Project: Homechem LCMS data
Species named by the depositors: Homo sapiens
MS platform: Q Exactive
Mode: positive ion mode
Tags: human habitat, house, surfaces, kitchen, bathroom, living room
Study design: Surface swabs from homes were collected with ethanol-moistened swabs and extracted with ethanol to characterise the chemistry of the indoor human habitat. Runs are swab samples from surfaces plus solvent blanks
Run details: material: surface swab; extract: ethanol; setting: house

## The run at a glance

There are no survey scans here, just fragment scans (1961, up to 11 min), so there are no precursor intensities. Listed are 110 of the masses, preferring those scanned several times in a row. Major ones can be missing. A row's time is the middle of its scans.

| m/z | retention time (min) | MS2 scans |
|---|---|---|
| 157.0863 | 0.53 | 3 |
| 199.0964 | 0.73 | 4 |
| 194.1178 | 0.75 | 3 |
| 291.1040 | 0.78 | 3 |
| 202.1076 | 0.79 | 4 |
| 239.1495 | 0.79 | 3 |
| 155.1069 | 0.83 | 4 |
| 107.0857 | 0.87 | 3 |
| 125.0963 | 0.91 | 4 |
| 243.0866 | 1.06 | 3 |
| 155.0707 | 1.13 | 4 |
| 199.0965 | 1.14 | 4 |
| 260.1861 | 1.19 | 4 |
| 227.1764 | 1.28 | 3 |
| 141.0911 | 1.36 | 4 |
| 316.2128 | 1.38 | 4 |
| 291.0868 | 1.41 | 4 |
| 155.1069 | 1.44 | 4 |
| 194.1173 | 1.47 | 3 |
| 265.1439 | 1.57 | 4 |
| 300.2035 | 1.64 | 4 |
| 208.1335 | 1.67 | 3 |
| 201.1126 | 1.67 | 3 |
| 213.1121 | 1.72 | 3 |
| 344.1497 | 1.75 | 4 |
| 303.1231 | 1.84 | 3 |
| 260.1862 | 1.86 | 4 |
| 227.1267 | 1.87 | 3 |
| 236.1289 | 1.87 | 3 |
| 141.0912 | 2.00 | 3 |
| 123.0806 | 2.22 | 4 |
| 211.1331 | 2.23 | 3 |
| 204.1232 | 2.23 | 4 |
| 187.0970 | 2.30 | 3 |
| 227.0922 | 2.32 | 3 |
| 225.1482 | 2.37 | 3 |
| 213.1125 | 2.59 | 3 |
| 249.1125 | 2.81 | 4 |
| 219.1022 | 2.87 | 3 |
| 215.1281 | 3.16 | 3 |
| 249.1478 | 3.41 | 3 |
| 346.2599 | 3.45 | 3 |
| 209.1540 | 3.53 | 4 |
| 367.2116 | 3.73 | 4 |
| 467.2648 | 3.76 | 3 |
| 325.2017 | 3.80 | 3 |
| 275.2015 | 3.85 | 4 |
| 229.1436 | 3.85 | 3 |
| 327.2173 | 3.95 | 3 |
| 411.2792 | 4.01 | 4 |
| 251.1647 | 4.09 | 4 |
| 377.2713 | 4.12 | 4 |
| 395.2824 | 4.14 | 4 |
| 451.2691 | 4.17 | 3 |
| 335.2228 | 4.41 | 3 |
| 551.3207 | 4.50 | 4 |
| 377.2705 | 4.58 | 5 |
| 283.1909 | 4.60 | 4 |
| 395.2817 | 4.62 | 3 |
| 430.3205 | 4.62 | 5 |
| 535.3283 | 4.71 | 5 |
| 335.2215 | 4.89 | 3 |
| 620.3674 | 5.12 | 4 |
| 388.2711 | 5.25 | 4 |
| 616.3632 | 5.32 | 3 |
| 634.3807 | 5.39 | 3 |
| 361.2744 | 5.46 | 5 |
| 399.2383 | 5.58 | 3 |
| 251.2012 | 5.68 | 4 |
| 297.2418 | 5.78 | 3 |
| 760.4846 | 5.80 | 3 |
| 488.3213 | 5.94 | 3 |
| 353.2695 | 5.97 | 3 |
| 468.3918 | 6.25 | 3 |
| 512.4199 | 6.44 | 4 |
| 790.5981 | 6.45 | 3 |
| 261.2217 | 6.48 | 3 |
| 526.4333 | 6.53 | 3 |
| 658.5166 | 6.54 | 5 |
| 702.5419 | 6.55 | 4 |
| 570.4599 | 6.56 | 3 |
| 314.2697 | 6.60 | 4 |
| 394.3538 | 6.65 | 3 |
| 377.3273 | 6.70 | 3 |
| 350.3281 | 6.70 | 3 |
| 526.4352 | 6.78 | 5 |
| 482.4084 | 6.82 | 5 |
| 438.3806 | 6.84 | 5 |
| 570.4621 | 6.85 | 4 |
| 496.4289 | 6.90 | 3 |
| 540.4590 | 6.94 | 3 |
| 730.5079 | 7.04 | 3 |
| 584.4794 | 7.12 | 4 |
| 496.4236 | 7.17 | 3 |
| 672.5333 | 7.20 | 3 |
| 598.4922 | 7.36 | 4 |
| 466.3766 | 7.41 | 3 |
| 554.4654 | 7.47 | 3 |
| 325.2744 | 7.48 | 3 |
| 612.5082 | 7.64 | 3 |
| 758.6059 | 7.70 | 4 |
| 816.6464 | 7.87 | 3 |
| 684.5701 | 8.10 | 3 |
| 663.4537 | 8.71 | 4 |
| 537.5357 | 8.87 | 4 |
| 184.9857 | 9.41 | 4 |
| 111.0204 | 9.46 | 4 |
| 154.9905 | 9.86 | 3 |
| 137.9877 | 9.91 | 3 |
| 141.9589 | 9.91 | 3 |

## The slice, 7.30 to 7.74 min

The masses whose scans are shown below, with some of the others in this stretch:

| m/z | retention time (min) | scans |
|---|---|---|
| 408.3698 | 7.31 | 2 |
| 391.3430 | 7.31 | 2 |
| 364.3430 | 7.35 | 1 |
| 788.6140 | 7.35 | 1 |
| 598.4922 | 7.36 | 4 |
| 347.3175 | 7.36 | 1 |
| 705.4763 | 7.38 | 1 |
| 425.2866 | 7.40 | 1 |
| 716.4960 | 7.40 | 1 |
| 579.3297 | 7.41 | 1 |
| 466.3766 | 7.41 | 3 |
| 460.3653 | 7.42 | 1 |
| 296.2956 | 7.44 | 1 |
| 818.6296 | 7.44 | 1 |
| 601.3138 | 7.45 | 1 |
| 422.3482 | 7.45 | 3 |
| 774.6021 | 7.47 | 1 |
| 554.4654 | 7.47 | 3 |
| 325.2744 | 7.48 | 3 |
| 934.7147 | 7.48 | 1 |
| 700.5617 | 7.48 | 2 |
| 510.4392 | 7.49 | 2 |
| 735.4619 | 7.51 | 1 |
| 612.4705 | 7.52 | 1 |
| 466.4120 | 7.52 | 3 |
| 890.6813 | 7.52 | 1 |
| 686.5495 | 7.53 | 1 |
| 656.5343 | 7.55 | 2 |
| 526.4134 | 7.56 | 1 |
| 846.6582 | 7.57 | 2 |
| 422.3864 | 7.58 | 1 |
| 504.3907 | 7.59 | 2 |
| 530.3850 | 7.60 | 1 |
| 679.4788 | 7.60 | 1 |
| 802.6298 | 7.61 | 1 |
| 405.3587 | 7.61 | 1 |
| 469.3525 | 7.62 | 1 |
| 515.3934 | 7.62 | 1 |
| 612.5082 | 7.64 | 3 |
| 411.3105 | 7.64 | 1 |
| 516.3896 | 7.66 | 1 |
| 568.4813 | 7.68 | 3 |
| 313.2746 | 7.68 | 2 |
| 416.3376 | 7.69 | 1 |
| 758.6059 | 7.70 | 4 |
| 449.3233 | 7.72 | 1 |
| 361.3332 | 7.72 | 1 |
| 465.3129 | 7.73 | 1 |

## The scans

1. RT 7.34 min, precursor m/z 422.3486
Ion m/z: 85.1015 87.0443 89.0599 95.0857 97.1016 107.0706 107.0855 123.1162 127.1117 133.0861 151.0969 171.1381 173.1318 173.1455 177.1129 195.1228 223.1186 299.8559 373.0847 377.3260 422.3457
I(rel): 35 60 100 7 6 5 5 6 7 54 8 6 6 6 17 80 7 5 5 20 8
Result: C22H48NO6+; most likely C22H44O6 as [M+NH4]+. No structure assigned. (p = 0.91). Class: Carboxylic acids and derivatives.
Peak assignments:
- m/z 85.1015 C6H13+
- m/z 87.0443 C4H7O2+
- m/z 95.0857 C7H11+
- m/z 97.1016 C7H13+
- m/z 107.0706 C4H11O3+
- m/z 107.0855 C8H11+
- m/z 123.1162 C9H15+
- m/z 127.1117 C8H15O+
- m/z 151.0969 C6H15O4+
- m/z 171.1381 C10H19O2+
- m/z 173.1318 C13H17+
- m/z 195.1228 C8H19O5+
- m/z 223.1186 C9H19O6+ (loss of C13H29N)
- m/z 377.3260 C21H45O5+ (loss of CH3NO)
- m/z 422.3457 precursor
Ranked candidates for C22H44O6 [M+NH4]+:
- CCCCCCCCCCCCCOCCOCCOCCOCCOC=O (in silico): 0.12
- something else: 0.88

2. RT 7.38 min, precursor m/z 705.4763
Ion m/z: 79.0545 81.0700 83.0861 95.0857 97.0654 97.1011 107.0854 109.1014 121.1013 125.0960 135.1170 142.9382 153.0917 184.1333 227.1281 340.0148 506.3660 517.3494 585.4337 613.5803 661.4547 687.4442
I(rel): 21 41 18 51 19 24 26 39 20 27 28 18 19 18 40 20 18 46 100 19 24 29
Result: C35H70NaO12+; most likely C35H70O12 as [M+Na]+. No structure assigned. Another ion of the same compound would help confirm this. (p = 0.73).
Peak assignments:
- m/z 79.0545 C6H7+
- m/z 81.0700 C6H9+
- m/z 83.0861 C6H11+
- m/z 95.0857 C7H11+
- m/z 97.0654 C6H9O+
- m/z 97.1011 C7H13+
- m/z 107.0854 C8H11+
- m/z 109.1014 C8H13+
- m/z 135.1170 C10H15+
- m/z 153.0917 C9H13O2+
- m/z 227.1281 C12H19O4+
- m/z 585.4337 C31H62NaO8+ (loss of C4H8O4)

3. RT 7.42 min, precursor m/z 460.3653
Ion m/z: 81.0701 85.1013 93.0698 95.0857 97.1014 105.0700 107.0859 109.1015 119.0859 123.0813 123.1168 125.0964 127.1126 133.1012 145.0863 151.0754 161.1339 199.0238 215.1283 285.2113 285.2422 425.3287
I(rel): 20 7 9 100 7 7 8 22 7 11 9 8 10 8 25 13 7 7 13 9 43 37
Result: Mass differences fit H2O + NH3 to 425.3287. Tentative formulas, best first: C25H50NO6+ 0.60. Under C25H50NO6+: fragment formulas: 425.3287 C25H45O5+, 285.2422 C17H33O3+, 215.1283 C11H19O4+, 151.0754 C9H11O2+, 145.0863 C7H13O3+, 133.1012 C10H13+, 127.1126 C8H15O+, 123.1168 C9H15+, 119.0859 C9H11+, 109.1015 C8H13+, 107.0859 C8H11+, 105.0700 C8H9+, 97.1014 C7H13+, 95.0857 C7H11+, 93.0698 C7H9+, 85.1013 C6H13+, 81.0701 C6H9+.

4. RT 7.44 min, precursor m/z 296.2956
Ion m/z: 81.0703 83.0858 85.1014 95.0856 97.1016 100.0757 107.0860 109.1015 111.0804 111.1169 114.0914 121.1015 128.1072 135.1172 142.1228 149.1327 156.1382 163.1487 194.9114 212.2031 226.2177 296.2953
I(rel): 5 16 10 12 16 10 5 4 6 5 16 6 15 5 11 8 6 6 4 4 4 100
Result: C19H38NO+; most likely C19H37NO as [M+H]+. No structure assigned. (p = 0.77).
Peak assignments:
- m/z 81.0703 C6H9+
- m/z 83.0858 C6H11+
- m/z 85.1014 C6H13+
- m/z 95.0856 C7H11+
- m/z 97.1016 C7H13+ (loss of C12H25NO)
- m/z 100.0757 C5H10NO+ (loss of C14H28)
- m/z 107.0860 C8H11+
- m/z 109.1015 C8H13+ (loss of C11H25NO)
- m/z 111.0804 C7H11O+ (loss of C12H27N)
- m/z 111.1169 C8H15+ (loss of C11H23NO)
- m/z 114.0914 C6H12NO+ (loss of C13H26)
- m/z 128.1072 C7H14NO+ (loss of C12H24)
- m/z 135.1172 C10H15+
- m/z 142.1228 C8H16NO+ (loss of C11H22)
- m/z 149.1327 C11H17+
- m/z 156.1382 C9H18NO+ (loss of C10H20)
- m/z 226.2177 C14H28NO+ (loss of C5H10)
- m/z 296.2953 precursor

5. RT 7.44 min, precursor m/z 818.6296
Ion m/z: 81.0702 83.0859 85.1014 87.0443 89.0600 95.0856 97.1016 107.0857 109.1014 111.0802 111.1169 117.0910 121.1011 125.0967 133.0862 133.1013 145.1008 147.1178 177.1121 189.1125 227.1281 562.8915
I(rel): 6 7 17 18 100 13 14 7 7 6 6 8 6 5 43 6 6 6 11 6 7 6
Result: Low-mass fragments fit 147.1178 C11H15+, 145.1008 C11H13+, 133.1013 C10H13+, 133.0862 C6H13O3+, 111.1169 C8H15+, 109.1014 C8H13+, 107.0857 C8H11+, 97.1016 C7H13+, 95.0856 C7H11+, 89.0600 C4H9O2+, 87.0443 C4H7O2+, 85.1014 C6H13+, 83.0859 C6H11+, 81.0702 C6H9+. Commonly read as 133.0862 (polyethylene glycol unit), 89.0600 (polyethylene glycol unit), though other structures fit.

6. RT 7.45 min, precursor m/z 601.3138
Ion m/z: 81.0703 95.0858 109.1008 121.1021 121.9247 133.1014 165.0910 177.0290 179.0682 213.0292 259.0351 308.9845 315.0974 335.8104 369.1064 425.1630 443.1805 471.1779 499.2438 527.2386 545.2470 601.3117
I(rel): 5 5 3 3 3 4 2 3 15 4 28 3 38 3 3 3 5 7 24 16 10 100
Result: Tentative composition C28H51NaO10P+. A better scan would help confirm this. (p = 0.78).
Peak assignments:
- m/z 81.0703 C6H9+
- m/z 95.0858 C7H11+
- m/z 109.1008 C8H13+
- m/z 133.1014 C10H13+
- m/z 165.0910 C10H13O2+
- m/z 177.0290 C4H11NaO4P+
- m/z 179.0682 C8H12NaO3+
- m/z 213.0292 C7H11NaO4P+
- m/z 259.0351 C8H13NaO6P+
- m/z 315.0974 C12H21NaO6P+
- m/z 369.1064 C15H23NaO7P+
- m/z 443.1805 C19H33NaO8P+ (loss of C9H18O2)
- m/z 471.1779 C20H33NaO9P+ (loss of C8H18O)
- m/z 527.2386 C24H41NaO9P+ (loss of C4H10O)
- m/z 545.2470 C24H43NaO10P+ (loss of C4H8)
- m/z 601.3117 precursor

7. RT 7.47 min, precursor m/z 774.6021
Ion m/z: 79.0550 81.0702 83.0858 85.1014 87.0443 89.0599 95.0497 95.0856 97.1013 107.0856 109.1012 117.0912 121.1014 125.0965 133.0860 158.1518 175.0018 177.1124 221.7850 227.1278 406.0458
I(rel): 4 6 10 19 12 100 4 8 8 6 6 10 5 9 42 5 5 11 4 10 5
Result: Low-mass fragments fit 117.0912 C6H13O2+, 109.1012 C8H13+, 107.0856 C8H11+, 97.1013 C7H13+, 95.0856 C7H11+, 89.0599 C4H9O2+, 87.0443 C4H7O2+, 85.1014 C6H13+, 83.0858 C6H11+, 81.0702 C6H9+. Commonly read as 89.0599 (polyethylene glycol unit), though other structures fit.

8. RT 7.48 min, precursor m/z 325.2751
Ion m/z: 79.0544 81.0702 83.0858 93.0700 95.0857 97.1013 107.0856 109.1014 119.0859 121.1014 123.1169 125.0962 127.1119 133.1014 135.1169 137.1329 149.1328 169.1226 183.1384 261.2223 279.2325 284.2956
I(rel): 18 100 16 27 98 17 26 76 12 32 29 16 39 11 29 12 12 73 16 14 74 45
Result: C20H37O3+; most likely C20H36O3 as [M+H]+. No structure assigned. (p = 0.88). Class: Fatty Acyls.
Peak assignments:
- m/z 79.0544 C6H7+
- m/z 81.0702 C6H9+
- m/z 83.0858 C6H11+
- m/z 93.0700 C7H9+
- m/z 95.0857 C7H11+
- m/z 97.1013 C7H13+
- m/z 107.0856 C8H11+
- m/z 109.1014 C8H13+
- m/z 119.0859 C9H11+
- m/z 123.1169 C9H15+
- m/z 127.1119 C8H15O+ (loss of C12H22O2)
- m/z 133.1014 C10H13+
- m/z 135.1169 C10H15+ (loss of C10H22O3)
- m/z 137.1329 C10H17+ (loss of C10H20O3)
- m/z 149.1328 C11H17+ (loss of C9H20O3)
- m/z 169.1226 C10H17O2+ (loss of C10H20O)
- m/z 183.1384 C11H19O2+ (loss of C9H18O)
- m/z 261.2223 C18H29O+
- m/z 279.2325 C18H31O2+ (loss of C2H6O)

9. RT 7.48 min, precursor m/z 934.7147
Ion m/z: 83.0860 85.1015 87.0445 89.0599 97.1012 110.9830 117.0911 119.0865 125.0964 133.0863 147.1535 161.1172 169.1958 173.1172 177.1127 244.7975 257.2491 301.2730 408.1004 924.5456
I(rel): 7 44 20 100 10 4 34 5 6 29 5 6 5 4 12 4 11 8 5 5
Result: Low-mass fragments fit 169.1958 C12H25+, 133.0863 C6H13O3+, 119.0865 C9H11+, 97.1012 C7H13+, 89.0599 C4H9O2+, 87.0445 C4H7O2+, 85.1015 C6H13+, 83.0860 C6H11+. Commonly read as 133.0863 (polyethylene glycol unit), 89.0599 (polyethylene glycol unit), though other structures fit.

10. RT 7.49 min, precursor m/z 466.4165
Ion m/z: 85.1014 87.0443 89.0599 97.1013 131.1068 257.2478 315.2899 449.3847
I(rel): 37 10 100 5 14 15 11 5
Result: Low-mass fragments fit 131.1068 C7H15O2+, 97.1013 C7H13+, 89.0599 C4H9O2+, 87.0443 C4H7O2+, 85.1014 C6H13+. Commonly read as 89.0599 (polyethylene glycol unit), though other structures fit.

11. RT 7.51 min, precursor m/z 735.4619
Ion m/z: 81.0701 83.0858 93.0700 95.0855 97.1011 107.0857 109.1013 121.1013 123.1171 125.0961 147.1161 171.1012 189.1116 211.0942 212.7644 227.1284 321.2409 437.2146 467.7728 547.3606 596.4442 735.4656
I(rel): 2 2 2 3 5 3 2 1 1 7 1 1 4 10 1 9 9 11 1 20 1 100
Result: Tentative composition C39H68NaO11+.
Peak assignments:
- m/z 81.0701 C6H9+
- m/z 83.0858 C6H11+
- m/z 93.0700 C7H9+
- m/z 95.0855 C7H11+
- m/z 97.1011 C7H13+
- m/z 107.0857 C8H11+
- m/z 109.1013 C8H13+
- m/z 123.1171 C9H15+
- m/z 147.1161 C11H15+
- m/z 171.1012 C9H15O3+
- m/z 189.1116 C9H17O4+
- m/z 211.0942 C9H16NaO4+
- m/z 227.1284 C12H19O4+
- m/z 321.2409 C18H34NaO3+
- m/z 437.2146 C21H34NaO8+
- m/z 547.3606 C30H52NaO7+ (loss of C9H16O4)
- m/z 735.4656 precursor

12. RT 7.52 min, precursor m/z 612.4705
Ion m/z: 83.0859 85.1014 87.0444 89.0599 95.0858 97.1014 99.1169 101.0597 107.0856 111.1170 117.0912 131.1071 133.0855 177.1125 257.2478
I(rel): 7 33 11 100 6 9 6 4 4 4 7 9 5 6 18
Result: C31H66NO10+; most likely C31H62O10 as [M+NH4]+. No structure assigned. (p = 0.96).
Peak assignments:
- m/z 83.0859 C6H11+
- m/z 85.1014 C6H13+
- m/z 87.0444 C4H7O2+
- m/z 89.0599 C4H9O2+
- m/z 95.0858 C7H11+
- m/z 97.1014 C7H13+
- m/z 99.1169 C7H15+
- m/z 101.0597 C5H9O2+
- m/z 107.0856 C8H11+
- m/z 111.1170 C8H15+
- m/z 117.0912 C6H13O2+
- m/z 131.1071 C7H15O2+
- m/z 133.0855 C6H13O3+
- m/z 177.1125 C8H17O4+
- m/z 257.2478 C16H33O2+

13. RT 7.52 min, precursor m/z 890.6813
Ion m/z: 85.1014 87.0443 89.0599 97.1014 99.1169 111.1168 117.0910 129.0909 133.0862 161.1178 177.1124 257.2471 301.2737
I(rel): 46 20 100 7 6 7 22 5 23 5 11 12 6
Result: [M+NH4]+ of C45H92O15; a weak lead is CCCCCCCCCCCCCCCCCOCCOCCOCCOCCOCCOCCOCCOCCOCCOCCOCCOCCOCCOCCO or something close to it. (p = 0.52).
Peak assignments:
- m/z 85.1014 C6H13+
- m/z 87.0443 C4H7O2+
- m/z 89.0599 C4H9O2+
- m/z 97.1014 C7H13+
- m/z 99.1169 C7H15+
- m/z 111.1168 C8H15+
- m/z 117.0910 C6H13O2+
- m/z 129.0909 C7H13O2+
- m/z 133.0862 C6H13O3+
- m/z 161.1178 C8H17O3+
- m/z 177.1124 C8H17O4+
- m/z 257.2471 C16H33O2+
- m/z 301.2737 C18H37O3+

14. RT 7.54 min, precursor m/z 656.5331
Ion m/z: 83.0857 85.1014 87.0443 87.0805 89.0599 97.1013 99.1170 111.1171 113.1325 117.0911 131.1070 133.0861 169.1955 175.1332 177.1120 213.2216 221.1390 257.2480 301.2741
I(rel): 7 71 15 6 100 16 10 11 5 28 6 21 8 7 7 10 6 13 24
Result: [M+NH4]+ of C34H70O10; a weak lead is CCCCCCCCCCCCCCCCOCCOCCOCCOCCOCCOCCOCCOCCOCCO or something close to it. (p = 0.52). Class: Organooxygen compounds.
Peak assignments:
- m/z 83.0857 C6H11+
- m/z 85.1014 C6H13+
- m/z 87.0443 C4H7O2+
- m/z 87.0805 C5H11O+
- m/z 97.1013 C7H13+
- m/z 99.1170 C7H15+
- m/z 111.1171 C8H15+
- m/z 113.1325 C8H17+
- m/z 117.0911 C6H13O2+
- m/z 131.1070 C7H15O2+
- m/z 169.1955 C12H25+
- m/z 175.1332 C9H19O3+
- m/z 213.2216 C14H29O+
- m/z 257.2480 C16H33O2+
- m/z 301.2741 C18H37O3+

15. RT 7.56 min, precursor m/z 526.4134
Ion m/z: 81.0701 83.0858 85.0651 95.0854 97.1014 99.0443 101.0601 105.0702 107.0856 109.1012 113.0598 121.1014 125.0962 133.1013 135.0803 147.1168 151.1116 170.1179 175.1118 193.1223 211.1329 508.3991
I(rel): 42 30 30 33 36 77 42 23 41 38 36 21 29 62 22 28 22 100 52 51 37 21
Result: Tentative composition C30H56NO6+. A better scan would help confirm this. (p = 0.85).
Peak assignments:
- m/z 81.0701 C6H9+
- m/z 83.0858 C6H11+
- m/z 85.0651 C5H9O+
- m/z 95.0854 C7H11+
- m/z 97.1014 C7H13+
- m/z 99.0443 C5H7O2+
- m/z 101.0601 C5H9O2+
- m/z 105.0702 C8H9+
- m/z 107.0856 C8H11+
- m/z 109.1012 C8H13+
- m/z 113.0598 C6H9O2+
- m/z 133.1013 C10H13+
- m/z 147.1168 C11H15+
- m/z 151.1116 C10H15O+
- m/z 170.1179 C9H16NO2+
- m/z 175.1118 C12H15O+
- m/z 193.1223 C12H17O2+
- m/z 211.1329 C12H19O3+
- m/z 508.3991 C30H54NO5+ (loss of H2O)

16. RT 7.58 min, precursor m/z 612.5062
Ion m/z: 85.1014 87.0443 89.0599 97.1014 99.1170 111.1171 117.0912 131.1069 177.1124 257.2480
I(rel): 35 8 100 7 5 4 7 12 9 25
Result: [M+NH4]+ of C32H66O9; a weak lead is CCCCCCCCCCCCCCCCOCCOCCOCCOCCOCCOCCOCCOCCO or something close to it. (p = 0.52).
Peak assignments:
- m/z 85.1014 C6H13+
- m/z 87.0443 C4H7O2+
- m/z 97.1014 C7H13+
- m/z 99.1170 C7H15+
- m/z 111.1171 C8H15+
- m/z 117.0912 C6H13O2+
- m/z 131.1069 C7H15O2+
- m/z 257.2480 C16H33O2+

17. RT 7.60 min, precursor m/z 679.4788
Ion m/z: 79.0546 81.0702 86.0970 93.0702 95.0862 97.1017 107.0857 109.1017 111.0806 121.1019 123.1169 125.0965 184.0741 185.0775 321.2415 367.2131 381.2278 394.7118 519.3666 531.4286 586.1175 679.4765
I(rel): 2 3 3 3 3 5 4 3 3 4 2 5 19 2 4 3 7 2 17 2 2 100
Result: Low-mass fragments fit 123.1169 C9H15+, 111.0806 C7H11O+, 109.1017 C8H13+, 107.0857 C8H11+, 97.1017 C7H13+, 95.0862 C7H11+, 93.0702 C7H9+, 86.0970 C5H12N+, 81.0702 C6H9+, 79.0546 C6H7+.

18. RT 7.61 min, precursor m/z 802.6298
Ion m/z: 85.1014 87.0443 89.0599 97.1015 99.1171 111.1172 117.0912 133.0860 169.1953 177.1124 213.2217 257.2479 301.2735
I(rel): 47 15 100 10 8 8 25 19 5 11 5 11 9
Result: [M+NH4]+ of C41H84O13; a weak lead is CCCCCCCCCCCCCCCCCOCCOCCOCCOCCOCCOCCOCCOCCOCCOCCOCCOCCO or something close to it. (p = 0.52). Class: Organooxygen compounds.
Peak assignments:
- m/z 85.1014 C6H13+
- m/z 87.0443 C4H7O2+
- m/z 89.0599 C4H9O2+
- m/z 97.1015 C7H13+
- m/z 99.1171 C7H15+
- m/z 111.1172 C8H15+
- m/z 117.0912 C6H13O2+
- m/z 133.0860 C6H13O3+
- m/z 169.1953 C12H25+
- m/z 177.1124 C8H17O4+
- m/z 213.2217 C14H29O+
- m/z 257.2479 C16H33O2+
- m/z 301.2735 C18H37O3+

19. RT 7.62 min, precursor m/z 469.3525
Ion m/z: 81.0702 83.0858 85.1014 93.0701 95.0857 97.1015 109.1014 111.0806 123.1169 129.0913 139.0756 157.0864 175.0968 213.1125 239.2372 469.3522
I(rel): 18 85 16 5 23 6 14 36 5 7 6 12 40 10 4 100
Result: Tentative composition C27H49O6+. (p = 0.88).
Peak assignments:
- m/z 81.0702 C6H9+
- m/z 83.0858 C6H11+
- m/z 85.1014 C6H13+
- m/z 93.0701 C7H9+
- m/z 95.0857 C7H11+
- m/z 97.1015 C7H13+
- m/z 109.1014 C8H13+
- m/z 111.0806 C7H11O+
- m/z 123.1169 C9H15+
- m/z 129.0913 C7H13O2+
- m/z 139.0756 C8H11O2+
- m/z 157.0864 C8H13O3+
- m/z 175.0968 C8H15O4+
- m/z 213.1125 C11H17O4+
- m/z 239.2372 C16H31O+
- m/z 469.3522 precursor

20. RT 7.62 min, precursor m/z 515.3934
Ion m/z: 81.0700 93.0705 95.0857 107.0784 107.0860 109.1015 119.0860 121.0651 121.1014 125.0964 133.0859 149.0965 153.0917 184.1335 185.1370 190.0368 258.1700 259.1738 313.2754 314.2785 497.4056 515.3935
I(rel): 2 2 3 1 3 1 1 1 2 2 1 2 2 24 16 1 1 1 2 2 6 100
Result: Composition C27H56NaO7+; not identified further. Another ion of the same compound would help confirm this.

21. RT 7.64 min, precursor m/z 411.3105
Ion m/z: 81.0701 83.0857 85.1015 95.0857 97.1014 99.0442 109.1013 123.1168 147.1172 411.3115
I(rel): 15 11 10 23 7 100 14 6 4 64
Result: Tentative composition C24H43O5+. (p = 0.84).
Peak assignments:
- m/z 81.0701 C6H9+
- m/z 83.0857 C6H11+
- m/z 85.1015 C6H13+
- m/z 95.0857 C7H11+
- m/z 97.1014 C7H13+
- m/z 99.0442 C5H7O2+
- m/z 109.1013 C8H13+
- m/z 123.1168 C9H15+
- m/z 147.1172 C11H15+
- m/z 411.3115 precursor

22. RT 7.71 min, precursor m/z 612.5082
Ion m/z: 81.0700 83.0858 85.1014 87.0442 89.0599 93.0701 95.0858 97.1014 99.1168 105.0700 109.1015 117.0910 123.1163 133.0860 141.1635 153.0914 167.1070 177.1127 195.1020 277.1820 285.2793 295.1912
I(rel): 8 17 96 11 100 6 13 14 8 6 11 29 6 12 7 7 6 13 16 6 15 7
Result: C32H70NO9+; most likely C32H66O9 as [M+NH4]+. No structure assigned. (p = 0.73).
Peak assignments:
- m/z 81.0700 C6H9+
- m/z 83.0858 C6H11+
- m/z 85.1014 C6H13+
- m/z 87.0442 C4H7O2+
- m/z 93.0701 C7H9+
- m/z 95.0858 C7H11+
- m/z 97.1014 C7H13+
- m/z 99.1168 C7H15+
- m/z 105.0700 C8H9+
- m/z 109.1015 C8H13+
- m/z 117.0910 C6H13O2+
- m/z 123.1163 C9H15+
- m/z 141.1635 C10H21+
- m/z 153.0914 C9H13O2+
- m/z 167.1070 C10H15O2+
- m/z 195.1020 C11H15O3+
- m/z 285.2793 C18H37O2+
- m/z 295.1912 C17H27O4+
Ranked candidates for C32H66O9 [M+NH4]+:
- CCCCCCCCCCCCCCOCCOCCOCCOCCOCCOCCOCCOCCOCC (in silico): 0.09
- CCCCCCCCCCCCCCCCOCCOCCOCCOCCOCCOCCOCCOCCO: 0.07
- CCCCCCCCCCCCCCOCC(C)OCC(C)OCCOCCOCCOCCOCCOCCO: 0.06
- something else: 0.78

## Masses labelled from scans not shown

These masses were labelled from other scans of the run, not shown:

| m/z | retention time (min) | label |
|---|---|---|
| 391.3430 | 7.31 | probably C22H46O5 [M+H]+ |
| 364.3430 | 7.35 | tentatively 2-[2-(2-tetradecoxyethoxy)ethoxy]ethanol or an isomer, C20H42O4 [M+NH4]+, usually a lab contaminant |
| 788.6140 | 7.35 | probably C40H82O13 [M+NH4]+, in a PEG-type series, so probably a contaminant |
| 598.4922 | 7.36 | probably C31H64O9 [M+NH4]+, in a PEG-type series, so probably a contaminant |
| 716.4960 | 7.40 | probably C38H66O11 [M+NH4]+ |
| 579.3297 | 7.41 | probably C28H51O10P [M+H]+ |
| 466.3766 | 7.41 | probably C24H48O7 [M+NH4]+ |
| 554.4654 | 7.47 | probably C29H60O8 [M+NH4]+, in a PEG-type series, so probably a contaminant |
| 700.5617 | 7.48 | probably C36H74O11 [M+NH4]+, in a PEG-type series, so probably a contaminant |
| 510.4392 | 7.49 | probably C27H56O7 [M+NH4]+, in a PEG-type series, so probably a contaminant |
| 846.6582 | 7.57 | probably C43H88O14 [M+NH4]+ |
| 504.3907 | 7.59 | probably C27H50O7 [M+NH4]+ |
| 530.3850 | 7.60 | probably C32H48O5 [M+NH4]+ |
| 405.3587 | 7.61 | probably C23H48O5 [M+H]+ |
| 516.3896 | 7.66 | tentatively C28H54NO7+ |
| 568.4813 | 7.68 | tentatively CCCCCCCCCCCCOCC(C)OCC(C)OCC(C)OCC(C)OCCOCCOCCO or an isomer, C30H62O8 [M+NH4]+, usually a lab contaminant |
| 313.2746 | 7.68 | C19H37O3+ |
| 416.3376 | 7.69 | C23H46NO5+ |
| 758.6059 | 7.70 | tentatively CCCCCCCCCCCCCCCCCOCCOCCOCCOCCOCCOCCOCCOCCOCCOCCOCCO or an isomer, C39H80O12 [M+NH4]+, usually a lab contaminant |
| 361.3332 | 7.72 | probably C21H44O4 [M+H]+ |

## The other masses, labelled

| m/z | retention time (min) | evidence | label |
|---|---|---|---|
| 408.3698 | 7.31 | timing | probably [M+NH4]+ of the molecule that gives 391.3430 (C22H46O5) |
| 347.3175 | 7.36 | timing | probably [M+H]+ of the molecule that gives 364.3430 (tentatively 2-[2-(2-tetradecoxyethoxy)ethoxy]ethanol or an isomer), usually a lab contaminant |
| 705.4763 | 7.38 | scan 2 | probably C35H70O12 [M+Na]+ |
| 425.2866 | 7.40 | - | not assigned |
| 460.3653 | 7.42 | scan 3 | not assigned |
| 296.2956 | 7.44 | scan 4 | probably C19H37NO [M+H]+ |
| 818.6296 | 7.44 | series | probably an ethoxylated polymer, one of a series with steps of C2H4O |
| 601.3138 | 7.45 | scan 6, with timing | probably [M+Na]+ of the molecule that gives 579.3297 (C28H51O10P) |
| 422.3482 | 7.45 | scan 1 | probably C22H44O6 [M+NH4]+ |
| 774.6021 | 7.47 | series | probably an ethoxylated polymer, one of a series with steps of C2H4O |
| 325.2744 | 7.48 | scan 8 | probably C20H36O3 [M+H]+ |
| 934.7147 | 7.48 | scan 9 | not assigned |
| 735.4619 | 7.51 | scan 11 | tentatively C39H68NaO11+ |
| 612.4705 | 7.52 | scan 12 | probably C31H62O10 [M+NH4]+ |
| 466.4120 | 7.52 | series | probably an ethoxylated polymer, one of a series with steps of C2H4O |
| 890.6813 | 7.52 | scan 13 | tentatively CCCCCCCCCCCCCCCCCOCCOCCOCCOCCOCCOCCOCCOCCOCCOCCOCCOCCOCCOCCO or an isomer, C45H92O15 [M+NH4]+, usually a lab contaminant |
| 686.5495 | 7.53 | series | probably an ethoxylated polymer, one of a series with steps of C2H4O |
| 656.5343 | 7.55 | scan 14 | tentatively CCCCCCCCCCCCCCCCOCCOCCOCCOCCOCCOCCOCCOCCOCCO or an isomer, C34H70O10 [M+NH4]+, usually a lab contaminant |
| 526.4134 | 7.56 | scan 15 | tentatively C30H56NO6+ |
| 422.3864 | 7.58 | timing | probably [M+NH4]+ of the molecule that gives 405.3587 (C23H48O5) |
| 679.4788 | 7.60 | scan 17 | not assigned |
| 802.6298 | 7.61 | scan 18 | tentatively CCCCCCCCCCCCCCCCCOCCOCCOCCOCCOCCOCCOCCOCCOCCOCCOCCOCCO or an isomer, C41H84O13 [M+NH4]+, usually a lab contaminant |
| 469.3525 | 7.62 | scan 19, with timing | probably [M+H-H2O]+ of the molecule that gives 504.3907 (C27H50O7) |
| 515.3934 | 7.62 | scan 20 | probably C27H56NaO7+ |
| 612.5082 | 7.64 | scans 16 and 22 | tentatively CCCCCCCCCCCCCCCCOCCOCCOCCOCCOCCOCCOCCOCCO or an isomer, C32H66O9 [M+NH4]+, usually a lab contaminant |
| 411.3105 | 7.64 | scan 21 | tentatively C24H43O5+ |
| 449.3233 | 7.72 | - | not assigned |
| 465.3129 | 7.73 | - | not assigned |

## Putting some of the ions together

- At 7.31 min, 2 masses probably come from one molecule, C22H46O5: 391.3430 [M+H]+ and 408.3698 [M+NH4]+.
- At 7.35 min, 2 masses probably come from one molecule, tentatively 2-[2-(2-tetradecoxyethoxy)ethoxy]ethanol or an isomer (C20H42O4), usually a lab contaminant: 364.3430 [M+NH4]+ and 347.3175 [M+H]+.
- At 7.41 min, 2 masses probably come from one molecule, C28H51O10P: 579.3297 [M+H]+ and 601.3138 [M+Na]+.
- At 7.59 min, 2 masses probably come from one molecule, C27H50O7: 504.3907 [M+NH4]+ and 469.3525 [M+H-H2O]+.
- At 7.61 min, 2 masses probably come from one molecule, C23H48O5: 405.3587 [M+H]+ and 422.3864 [M+NH4]+.